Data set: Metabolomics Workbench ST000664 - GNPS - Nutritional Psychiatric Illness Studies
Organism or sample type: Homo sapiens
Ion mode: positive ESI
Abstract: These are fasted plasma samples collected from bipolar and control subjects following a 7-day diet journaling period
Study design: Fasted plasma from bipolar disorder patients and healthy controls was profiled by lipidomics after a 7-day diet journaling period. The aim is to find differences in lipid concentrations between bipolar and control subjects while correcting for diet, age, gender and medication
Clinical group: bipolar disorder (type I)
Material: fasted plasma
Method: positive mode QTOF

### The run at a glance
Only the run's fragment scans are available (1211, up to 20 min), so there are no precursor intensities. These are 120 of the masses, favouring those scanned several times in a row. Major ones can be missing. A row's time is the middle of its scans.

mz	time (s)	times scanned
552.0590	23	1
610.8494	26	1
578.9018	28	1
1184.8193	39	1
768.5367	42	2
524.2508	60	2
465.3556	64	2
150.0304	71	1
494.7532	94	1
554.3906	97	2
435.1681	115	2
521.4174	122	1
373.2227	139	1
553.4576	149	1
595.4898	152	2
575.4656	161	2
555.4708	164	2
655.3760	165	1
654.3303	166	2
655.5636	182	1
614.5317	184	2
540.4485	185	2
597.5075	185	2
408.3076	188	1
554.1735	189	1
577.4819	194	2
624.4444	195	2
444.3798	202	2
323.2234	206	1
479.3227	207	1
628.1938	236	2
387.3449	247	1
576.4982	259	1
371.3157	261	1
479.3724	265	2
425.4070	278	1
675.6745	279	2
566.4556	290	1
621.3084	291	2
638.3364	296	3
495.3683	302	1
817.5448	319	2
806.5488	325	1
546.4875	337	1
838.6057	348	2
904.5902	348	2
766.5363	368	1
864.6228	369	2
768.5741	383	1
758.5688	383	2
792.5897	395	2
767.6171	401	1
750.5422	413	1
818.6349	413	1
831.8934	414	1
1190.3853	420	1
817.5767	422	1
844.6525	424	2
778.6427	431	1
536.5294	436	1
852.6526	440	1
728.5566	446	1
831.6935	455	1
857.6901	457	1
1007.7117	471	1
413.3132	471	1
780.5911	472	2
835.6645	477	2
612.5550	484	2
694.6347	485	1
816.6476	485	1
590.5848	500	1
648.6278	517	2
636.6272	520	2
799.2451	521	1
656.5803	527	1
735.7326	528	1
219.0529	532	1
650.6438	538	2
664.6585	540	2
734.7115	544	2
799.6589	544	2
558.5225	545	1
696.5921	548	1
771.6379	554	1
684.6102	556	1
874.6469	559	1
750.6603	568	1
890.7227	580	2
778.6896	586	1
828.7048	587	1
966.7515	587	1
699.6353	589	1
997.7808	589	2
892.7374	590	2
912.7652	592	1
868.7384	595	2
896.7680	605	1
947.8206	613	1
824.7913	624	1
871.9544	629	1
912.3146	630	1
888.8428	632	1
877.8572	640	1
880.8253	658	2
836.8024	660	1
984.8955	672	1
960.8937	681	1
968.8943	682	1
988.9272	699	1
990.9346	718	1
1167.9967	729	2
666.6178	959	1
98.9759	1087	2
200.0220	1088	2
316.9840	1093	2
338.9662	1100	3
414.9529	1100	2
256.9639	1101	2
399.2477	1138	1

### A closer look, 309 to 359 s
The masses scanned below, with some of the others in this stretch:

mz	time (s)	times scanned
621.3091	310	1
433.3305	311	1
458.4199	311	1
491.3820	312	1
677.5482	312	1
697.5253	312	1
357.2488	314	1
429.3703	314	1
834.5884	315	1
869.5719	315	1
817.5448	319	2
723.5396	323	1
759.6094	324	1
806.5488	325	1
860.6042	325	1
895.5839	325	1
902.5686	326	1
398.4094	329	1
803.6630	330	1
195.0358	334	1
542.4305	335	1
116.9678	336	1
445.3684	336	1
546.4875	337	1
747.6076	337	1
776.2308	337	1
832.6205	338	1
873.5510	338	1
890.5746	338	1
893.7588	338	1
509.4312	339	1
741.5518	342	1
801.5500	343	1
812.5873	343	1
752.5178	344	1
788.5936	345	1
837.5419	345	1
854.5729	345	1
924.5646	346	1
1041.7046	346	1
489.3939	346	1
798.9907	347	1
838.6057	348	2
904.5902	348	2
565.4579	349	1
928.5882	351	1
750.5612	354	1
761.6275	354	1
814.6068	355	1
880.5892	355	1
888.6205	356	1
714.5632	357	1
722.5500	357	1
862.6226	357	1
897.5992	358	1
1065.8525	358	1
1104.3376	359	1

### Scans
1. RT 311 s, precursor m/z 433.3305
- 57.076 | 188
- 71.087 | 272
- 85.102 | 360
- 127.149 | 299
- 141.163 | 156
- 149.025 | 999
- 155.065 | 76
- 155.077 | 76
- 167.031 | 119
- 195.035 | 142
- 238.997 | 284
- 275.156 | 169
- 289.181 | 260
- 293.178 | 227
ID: Small ions: 141.163 C10H21+, 127.149 C9H19+, 85.102 C6H13+.

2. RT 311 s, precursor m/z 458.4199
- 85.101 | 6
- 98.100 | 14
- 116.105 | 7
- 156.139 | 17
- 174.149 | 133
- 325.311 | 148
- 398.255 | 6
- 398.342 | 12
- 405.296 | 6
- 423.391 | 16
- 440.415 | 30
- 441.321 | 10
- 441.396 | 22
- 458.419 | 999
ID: Ion C27H56NO4+, likely [M+H]+ of C27H55NO4; structure open. Estimated probability 0.92. Class: Fatty Acyls.
Chance of each structure for C27H55NO4 [M+H]+:
  CCCCCCCCCCCCCCCCCC(=O)OC(C)CN(CC(C)O)CC(C)O (in silico), p=10%
  something else, p=90%
Fragment ions:
  156.139 C9H18NO+
  174.149 C9H20NO2+
  325.311 C21H41O2+
  441.396 C27H53O4+
  458.419 C27H56NO4+ (precursor)

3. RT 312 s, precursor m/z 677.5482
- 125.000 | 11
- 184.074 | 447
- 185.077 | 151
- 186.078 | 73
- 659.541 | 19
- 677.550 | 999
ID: Probably SM 32:1;O2, C37H75N2O6P, as [M+H]+. What was isolated is the M+2 isotope of that ion. Estimated probability 0.87.

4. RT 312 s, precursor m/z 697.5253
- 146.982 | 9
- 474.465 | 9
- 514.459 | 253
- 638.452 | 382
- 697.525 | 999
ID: Lipid SM 32:1;O2 (C37H75N2O6P, [M+Na]+); chains and positions are not fixed. Estimated probability 0.96.
Fragment ions:
  514.459 C32H61NNaO2+
  638.452 C34H66NNaO6P+
  697.525 C37H75N2NaO6P+ (precursor)

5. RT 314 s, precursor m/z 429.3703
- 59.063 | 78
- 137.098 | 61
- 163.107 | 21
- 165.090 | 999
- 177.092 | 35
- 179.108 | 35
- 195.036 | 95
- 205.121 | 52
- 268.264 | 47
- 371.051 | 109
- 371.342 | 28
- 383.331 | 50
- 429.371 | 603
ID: The ion is C29H49O2+. This scan alone may not settle the call. Estimated probability 0.95.
Fragment ions:
  165.090 C10H13O2+
  205.121 C13H17O2+
  383.331 C27H43O+
  429.371 C29H49O2+ (precursor)

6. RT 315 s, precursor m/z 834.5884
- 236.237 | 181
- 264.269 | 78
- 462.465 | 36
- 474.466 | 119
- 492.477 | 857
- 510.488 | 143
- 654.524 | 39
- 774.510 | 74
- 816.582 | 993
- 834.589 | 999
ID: Tentatively the lipid Hex2Cer 32:1;O2 (C44H83NO13, [M+H]+). Estimated probability 0.57.
Fragment ions:
  236.237 C16H30N+
  264.269 C18H34N+
  474.466 C32H60NO+
  492.477 C32H62NO2+
  510.488 C32H64NO3+
  816.582 C44H82NO12+
  834.589 C44H84NO13+ (precursor)

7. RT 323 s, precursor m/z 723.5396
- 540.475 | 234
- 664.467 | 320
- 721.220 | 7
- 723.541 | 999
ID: Tentatively the lipid SM 34:2;O2 (C39H77N2O6P, [M+Na]+). Estimated probability 0.56.
Fragment ions:
  664.467 C36H68NNaO6P+
  723.541 C39H77N2NaO6P+ (precursor)

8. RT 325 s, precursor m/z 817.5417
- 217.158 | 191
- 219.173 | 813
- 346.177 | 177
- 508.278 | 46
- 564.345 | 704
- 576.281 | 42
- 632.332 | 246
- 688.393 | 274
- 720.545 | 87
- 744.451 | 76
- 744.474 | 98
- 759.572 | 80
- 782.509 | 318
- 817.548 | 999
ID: Ion C48H73N4O7+, likely [M+NH4]+ of C48H69N3O7; structure open. Estimated probability 0.73. Class: Benzene and substituted derivatives.
Chance of each structure for C48H69N3O7 [M+NH4]+:
  CC(C)(C)c1cc(Cn2c(=O)n(Cc3cc(C(C)(C)C)c(O)c(C(C)(C)C)c3)c(=O)n(C(O)c3cc(C(C)(C)C)c(O)c(C(C)(C)C)c3)c2=O)cc(C(C)(C)C)c1O (in silico), p=12%
  CC(C)(C)c1cc(Cn2c(=O)n(Cc3cc(C(C)(C)C)c(O)c(C(C)(C)C)c3)c(=O)n(Cc3cc(C(C)(C)C)c(O)c(C(C)(C)CO)c3)c2=O)cc(C(C)(C)C)c1O (in silico), p=4%
  something else, p=84%
Fragment ions:
  346.177 C18H24N3O4+
  508.278 C29H38N3O5+
  564.345 C33H46N3O5+
  632.332 C36H46N3O7+
  688.393 C40H54N3O7+
  720.545 C45H72N2O5+•
  744.474 C45H64N2O7+•
  782.509 C48H68N3O6+
  817.548 C48H73N4O7+ (precursor)

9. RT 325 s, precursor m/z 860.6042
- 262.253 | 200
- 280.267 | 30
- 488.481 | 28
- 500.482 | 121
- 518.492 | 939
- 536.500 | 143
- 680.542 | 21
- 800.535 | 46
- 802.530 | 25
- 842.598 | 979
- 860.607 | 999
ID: Tentatively the lipid Hex2Cer 34:2;O2 (C46H85NO13, [M+H]+). Estimated probability 0.82.
Fragment ions:
  262.253 C18H32N+
  500.482 C34H62NO+
  518.492 C34H64NO2+
  842.598 C46H84NO12+
  860.607 C46H86NO13+ (precursor)

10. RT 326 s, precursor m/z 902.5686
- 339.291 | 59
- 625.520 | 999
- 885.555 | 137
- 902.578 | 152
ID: Ion C47H85NO13P+, likely [M+NH4]+ of C47H81O13P; structure open. Estimated probability 0.82. Class: Glycerophospholipids.
Fragment ions:
  339.291 C21H39O3+
  885.555 C47H82O13P+
  902.578 C47H85NO13P+ (precursor)

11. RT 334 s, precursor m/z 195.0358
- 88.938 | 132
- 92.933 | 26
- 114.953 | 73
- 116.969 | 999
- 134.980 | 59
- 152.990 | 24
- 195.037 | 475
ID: Likely inorganic or metal-containing ion. Estimated probability 0.80.

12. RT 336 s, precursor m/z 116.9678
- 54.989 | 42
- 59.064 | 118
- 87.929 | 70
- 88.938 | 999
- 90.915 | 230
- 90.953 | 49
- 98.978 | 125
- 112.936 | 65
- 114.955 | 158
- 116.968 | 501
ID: Likely inorganic or metal-containing ion. Estimated probability 0.80.

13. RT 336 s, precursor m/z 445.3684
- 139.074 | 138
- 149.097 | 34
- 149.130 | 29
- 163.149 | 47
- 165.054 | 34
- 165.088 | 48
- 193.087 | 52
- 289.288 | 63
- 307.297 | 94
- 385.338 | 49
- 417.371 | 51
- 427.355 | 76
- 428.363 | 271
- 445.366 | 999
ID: The ion is C29H49O3+. This scan alone may not settle the call. Estimated probability 0.96.
Chance of each structure for C29H48O3 [M+H]+:
  CC(=CCC1=C(C)C(=O)C2(C)OC2(C)C1=O)CCCC(C)CCCC(C)CCCC(C)C, p=7%
  Cc1c(C)c2c(c(C=O)c1O)CCC(C)(CCCC(C)CCCC(C)CCCC(C)C)O2, p=3%
  something else, p=90%
Fragment ions:
  149.097 C10H13O+
  163.149 C12H19+
  165.054 C9H9O3+
  193.087 C11H13O3+
  289.288 C21H37+
  417.371 C28H49O2+
  427.355 C29H47O2+
  428.363 C29H48O2+•
  445.366 C29H49O3+ (precursor)

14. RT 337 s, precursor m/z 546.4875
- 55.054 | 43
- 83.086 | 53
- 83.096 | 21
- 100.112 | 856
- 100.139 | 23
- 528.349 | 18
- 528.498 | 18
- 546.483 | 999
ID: Candidate ion formulas, none certain: C35H64NO3+ 0.75. Top candidate: [M+H]+ of C35H63NO3. Under C35H64NO3+: peaks explained: 100.112 C6H14N+, 83.086 C6H11+, 55.054 C4H7+.

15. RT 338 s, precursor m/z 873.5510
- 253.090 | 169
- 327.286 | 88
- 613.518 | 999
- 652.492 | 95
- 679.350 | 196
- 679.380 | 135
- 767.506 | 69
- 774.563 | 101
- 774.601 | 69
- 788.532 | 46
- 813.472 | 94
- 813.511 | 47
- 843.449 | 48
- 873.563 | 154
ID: Probably PI 37:4, C46H81O13P, as [M+H]+. This scan alone may not settle the call. Estimated probability 0.88.
Fragment ions:
  253.090 C9H17O8+
  613.518 C40H69O4+
  679.350 C32H56O13P+
  679.380 C33H60O12P+
  774.563 C46H78O9+•

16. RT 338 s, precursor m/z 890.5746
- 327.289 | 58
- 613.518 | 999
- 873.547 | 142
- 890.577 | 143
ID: Comes out with scan 15, and together they fit one molecule, C46H81O13P, as [M+H]+ there and [M+NH4]+ here. The ion is then C46H85NO13P+.
Fragment ions:
  327.289 C20H39O3+
  613.518 C40H69O4+
  873.547 C46H82O13P+
  890.577 C46H85NO13P+ (precursor)

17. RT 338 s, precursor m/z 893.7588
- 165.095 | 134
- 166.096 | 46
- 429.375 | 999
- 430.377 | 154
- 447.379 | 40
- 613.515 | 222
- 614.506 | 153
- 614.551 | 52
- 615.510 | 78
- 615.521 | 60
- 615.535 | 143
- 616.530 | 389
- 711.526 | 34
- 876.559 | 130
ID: Ion formula probably C58H101O6+.

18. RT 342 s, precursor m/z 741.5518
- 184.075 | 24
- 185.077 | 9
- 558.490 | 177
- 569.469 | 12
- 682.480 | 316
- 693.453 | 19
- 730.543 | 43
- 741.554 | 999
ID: Ion C39H79N2NaO7P+, likely [M+Na]+ of C39H79N2O7P; structure open. Estimated probability 0.96. Class: Sphingolipids.
Fragment ions:
  184.075 C12H10NO+
  682.480 C36H70NNaO7P+
  741.554 C39H79N2NaO7P+ (precursor)

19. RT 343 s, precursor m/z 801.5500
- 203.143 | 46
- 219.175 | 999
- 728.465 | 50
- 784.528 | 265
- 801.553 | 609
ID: Tentatively Irganox 3114, CC(C)(C)c1cc(Cn2c(=O)n(Cc3cc(C(C)(C)C)c(O)c(C(C)(C)C)c3)c(=O)n(Cc3cc(C(C)(C)C)c(O)c(C(C)(C)C)c3)c2=O)cc(C(C)(C)C)c1O (C48H69N3O6, [M+NH4]+). Estimated probability 0.66. Class: Benzene and substituted derivatives.
Chance of each structure for C48H69N3O6 [M+NH4]+:
  Irganox 3114, CC(C)(C)c1cc(Cn2c(=O)n(Cc3cc(C(C)(C)C)c(O)c(C(C)(C)C)c3)c(=O)n(Cc3cc(C(C)(C)C)c(O)c(C(C)(C)C)c3)c2=O)cc(C(C)(C)C)c1O, p=66%
  something else, p=34%
Fragment ions:
  203.143 C14H19O+
  219.175 C15H23O+
  728.465 C44H62N3O6+
  784.528 C48H70N3O6+
  801.553 C48H73N4O6+ (precursor)

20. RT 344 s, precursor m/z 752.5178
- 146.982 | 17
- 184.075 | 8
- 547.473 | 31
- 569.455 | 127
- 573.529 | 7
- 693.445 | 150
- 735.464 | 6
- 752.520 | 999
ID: Ion C40H76NNaO8P+, likely [M+Na]+ of C40H76NO8P; structure open. Estimated probability 0.98. Class: Glycerophospholipids.
Fragment ions:
  146.982 C2H5NaO4P+
  184.075 C12H10NO+
  693.445 C37H67NaO8P+
  752.520 C40H76NNaO8P+ (precursor)

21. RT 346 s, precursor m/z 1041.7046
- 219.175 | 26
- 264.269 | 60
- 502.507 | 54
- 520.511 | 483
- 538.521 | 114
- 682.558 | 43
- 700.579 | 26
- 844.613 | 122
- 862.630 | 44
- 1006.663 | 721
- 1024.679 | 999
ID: Ion C52H101N2O18+, likely [M+NH4]+ of C52H97NO18; structure open. Estimated probability 0.98. Class: Sphingolipids.
Fragment ions:
  264.269 C18H34N+
  682.558 C40H76NO7+
  844.613 C46H86NO12+
  862.630 C46H88NO13+
  1006.663 C52H96NO17+
  1024.679 C52H98NO18+

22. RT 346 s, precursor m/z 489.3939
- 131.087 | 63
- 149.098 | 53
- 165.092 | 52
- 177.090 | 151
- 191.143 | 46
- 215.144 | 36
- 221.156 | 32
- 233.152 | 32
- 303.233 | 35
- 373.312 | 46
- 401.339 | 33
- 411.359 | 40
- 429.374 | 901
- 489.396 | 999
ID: The ion is C31H53O4+. Estimated probability 0.98.
Fragment ions:
  165.092 C10H13O2+
  177.090 C11H13O2+
  191.143 C13H19O+
  373.312 C25H41O2+
  429.374 C29H49O2+
  489.396 C31H53O4+ (precursor)

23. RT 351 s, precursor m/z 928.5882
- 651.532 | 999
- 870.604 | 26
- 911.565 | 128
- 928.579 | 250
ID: Tentatively the lipid PI 40:6 (C49H83O13P, [M+NH4]+). Estimated probability 0.58.
Fragment ions:
  911.565 C49H84O13P+

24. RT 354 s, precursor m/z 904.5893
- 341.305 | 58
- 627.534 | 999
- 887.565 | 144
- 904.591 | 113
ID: Ion C47H87NO13P+, likely [M+NH4]+ of C47H83O13P; structure open. Estimated probability 0.99. Class: Glycerophospholipids.
Fragment ions:
  341.305 C21H41O3+
  627.534 C41H71O4+
  887.565 C47H84O13P+
  904.591 C47H87NO13P+ (precursor)

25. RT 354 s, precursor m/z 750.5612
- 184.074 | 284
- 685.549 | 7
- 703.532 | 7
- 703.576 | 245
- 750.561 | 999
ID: Ion formula probably C40H81NO9P+. Estimated probability 0.90. Class: Glycerophospholipids.
Chance of each structure:
  CCCCCCCCCCCCCCCC(=O)OC(C(=O)CCCCCCCCCCCCCCC)C(COP(=O)(O)OCC[N+](C)(C)C)OO as [M]+, p=22%
  CCCCCCCCCCCCCCCC(=O)OC(C(=O)CCCCCCCCCCCCCCC)C(COP(=O)([O-])OCC[N+](C)(C)C)OO as [M+H]+, p=5%
  something else, p=73%
Fragment ions:
  184.074 C5H15NO4P+
  750.561 C40H81NO9P+ (precursor)

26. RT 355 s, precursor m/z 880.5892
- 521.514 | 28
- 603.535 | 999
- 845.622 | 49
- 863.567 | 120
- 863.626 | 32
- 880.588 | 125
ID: Lipid: PI 36:2 (C45H83O13P, [M+NH4]+).
Fragment ions:
  603.535 C39H71O4+
  863.567 C45H84O13P+
  880.588 C45H87NO13P+ (precursor)

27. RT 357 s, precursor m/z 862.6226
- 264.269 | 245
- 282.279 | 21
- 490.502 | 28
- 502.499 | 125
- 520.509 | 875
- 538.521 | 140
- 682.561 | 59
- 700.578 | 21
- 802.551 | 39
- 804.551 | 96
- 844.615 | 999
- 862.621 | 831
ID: Tentatively the lipid Hex2Cer 34:1;O2 (C46H87NO13, [M+H]+). Estimated probability 0.67.
Fragment ions:
  264.269 C18H34N+
  502.499 C34H64NO+
  520.509 C34H66NO2+
  538.521 C34H68NO3+
  682.561 C40H76NO7+
  804.551 C42H78NO13+
  844.615 C46H86NO12+
  862.621 C46H88NO13+ (precursor)

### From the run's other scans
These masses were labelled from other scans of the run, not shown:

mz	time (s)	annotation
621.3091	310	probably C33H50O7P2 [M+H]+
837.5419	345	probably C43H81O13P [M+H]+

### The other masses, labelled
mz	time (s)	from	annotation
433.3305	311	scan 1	unknown
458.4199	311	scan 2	probably C27H55NO4 [M+H]+
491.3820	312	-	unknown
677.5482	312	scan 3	perhaps an isotope peak of C37H76N2O6P+
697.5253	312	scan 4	SM 32:1;O2, C37H75N2O6P [M+Na]+
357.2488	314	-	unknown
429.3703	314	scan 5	probably C29H49O2+
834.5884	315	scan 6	tentatively Hex2Cer 32:1;O2, C44H83NO13 [M+H]+
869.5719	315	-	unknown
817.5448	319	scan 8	probably C48H69N3O7 [M+NH4]+
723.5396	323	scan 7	tentatively SM 34:2;O2, C39H77N2O6P [M+Na]+
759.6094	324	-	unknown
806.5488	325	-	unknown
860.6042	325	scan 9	tentatively Hex2Cer 34:2;O2, C46H85NO13 [M+H]+
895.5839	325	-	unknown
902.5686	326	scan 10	probably C47H81O13P [M+NH4]+
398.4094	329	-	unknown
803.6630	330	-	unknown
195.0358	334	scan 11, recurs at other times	probably an inorganic or metal-containing ion (perhaps background, or a peak's tail)
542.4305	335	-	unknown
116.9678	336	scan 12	probably an inorganic or metal-containing ion
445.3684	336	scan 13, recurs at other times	probably C29H49O3+ (perhaps background, or a peak's tail)
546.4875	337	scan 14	unknown
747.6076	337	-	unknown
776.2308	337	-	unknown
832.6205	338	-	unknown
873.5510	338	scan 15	likely PI 37:4, C46H81O13P [M+H]+
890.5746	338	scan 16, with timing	probably [M+NH4]+ of the molecule that gives 873.5510 (likely PI 37:4)
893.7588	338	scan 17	tentatively C58H101O6+
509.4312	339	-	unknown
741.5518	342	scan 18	probably C39H79N2O7P [M+Na]+
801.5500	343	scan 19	tentatively Irganox 3114, C48H69N3O6 [M+NH4]+, usually a lab contaminant
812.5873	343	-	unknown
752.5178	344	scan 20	probably C40H76NO8P [M+Na]+
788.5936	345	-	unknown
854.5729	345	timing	probably [M+NH4]+ of the molecule that gives 837.5419 (C43H81O13P)
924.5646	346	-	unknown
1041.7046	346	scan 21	probably C52H97NO18 [M+NH4]+
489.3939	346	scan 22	C31H53O4+
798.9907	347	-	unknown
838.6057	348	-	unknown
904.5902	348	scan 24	probably C47H83O13P [M+NH4]+
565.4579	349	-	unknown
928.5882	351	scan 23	tentatively PI 40:6, C49H83O13P [M+NH4]+
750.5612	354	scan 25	tentatively C40H81NO9P+
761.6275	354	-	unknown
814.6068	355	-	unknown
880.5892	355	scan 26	PI 36:2, C45H83O13P [M+NH4]+
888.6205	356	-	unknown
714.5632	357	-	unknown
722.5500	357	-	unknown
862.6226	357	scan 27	tentatively Hex2Cer 34:1;O2, C46H87NO13 [M+H]+
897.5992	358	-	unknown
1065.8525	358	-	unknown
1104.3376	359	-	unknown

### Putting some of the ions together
- At 338 s, 2 masses probably come from one molecule, likely PI 37:4 (C46H81O13P): 873.5510 [M+H]+ and 890.5746 [M+NH4]+.
- At 345 s, 2 masses probably come from one molecule, C43H81O13P: 837.5419 [M+H]+ and 854.5729 [M+NH4]+.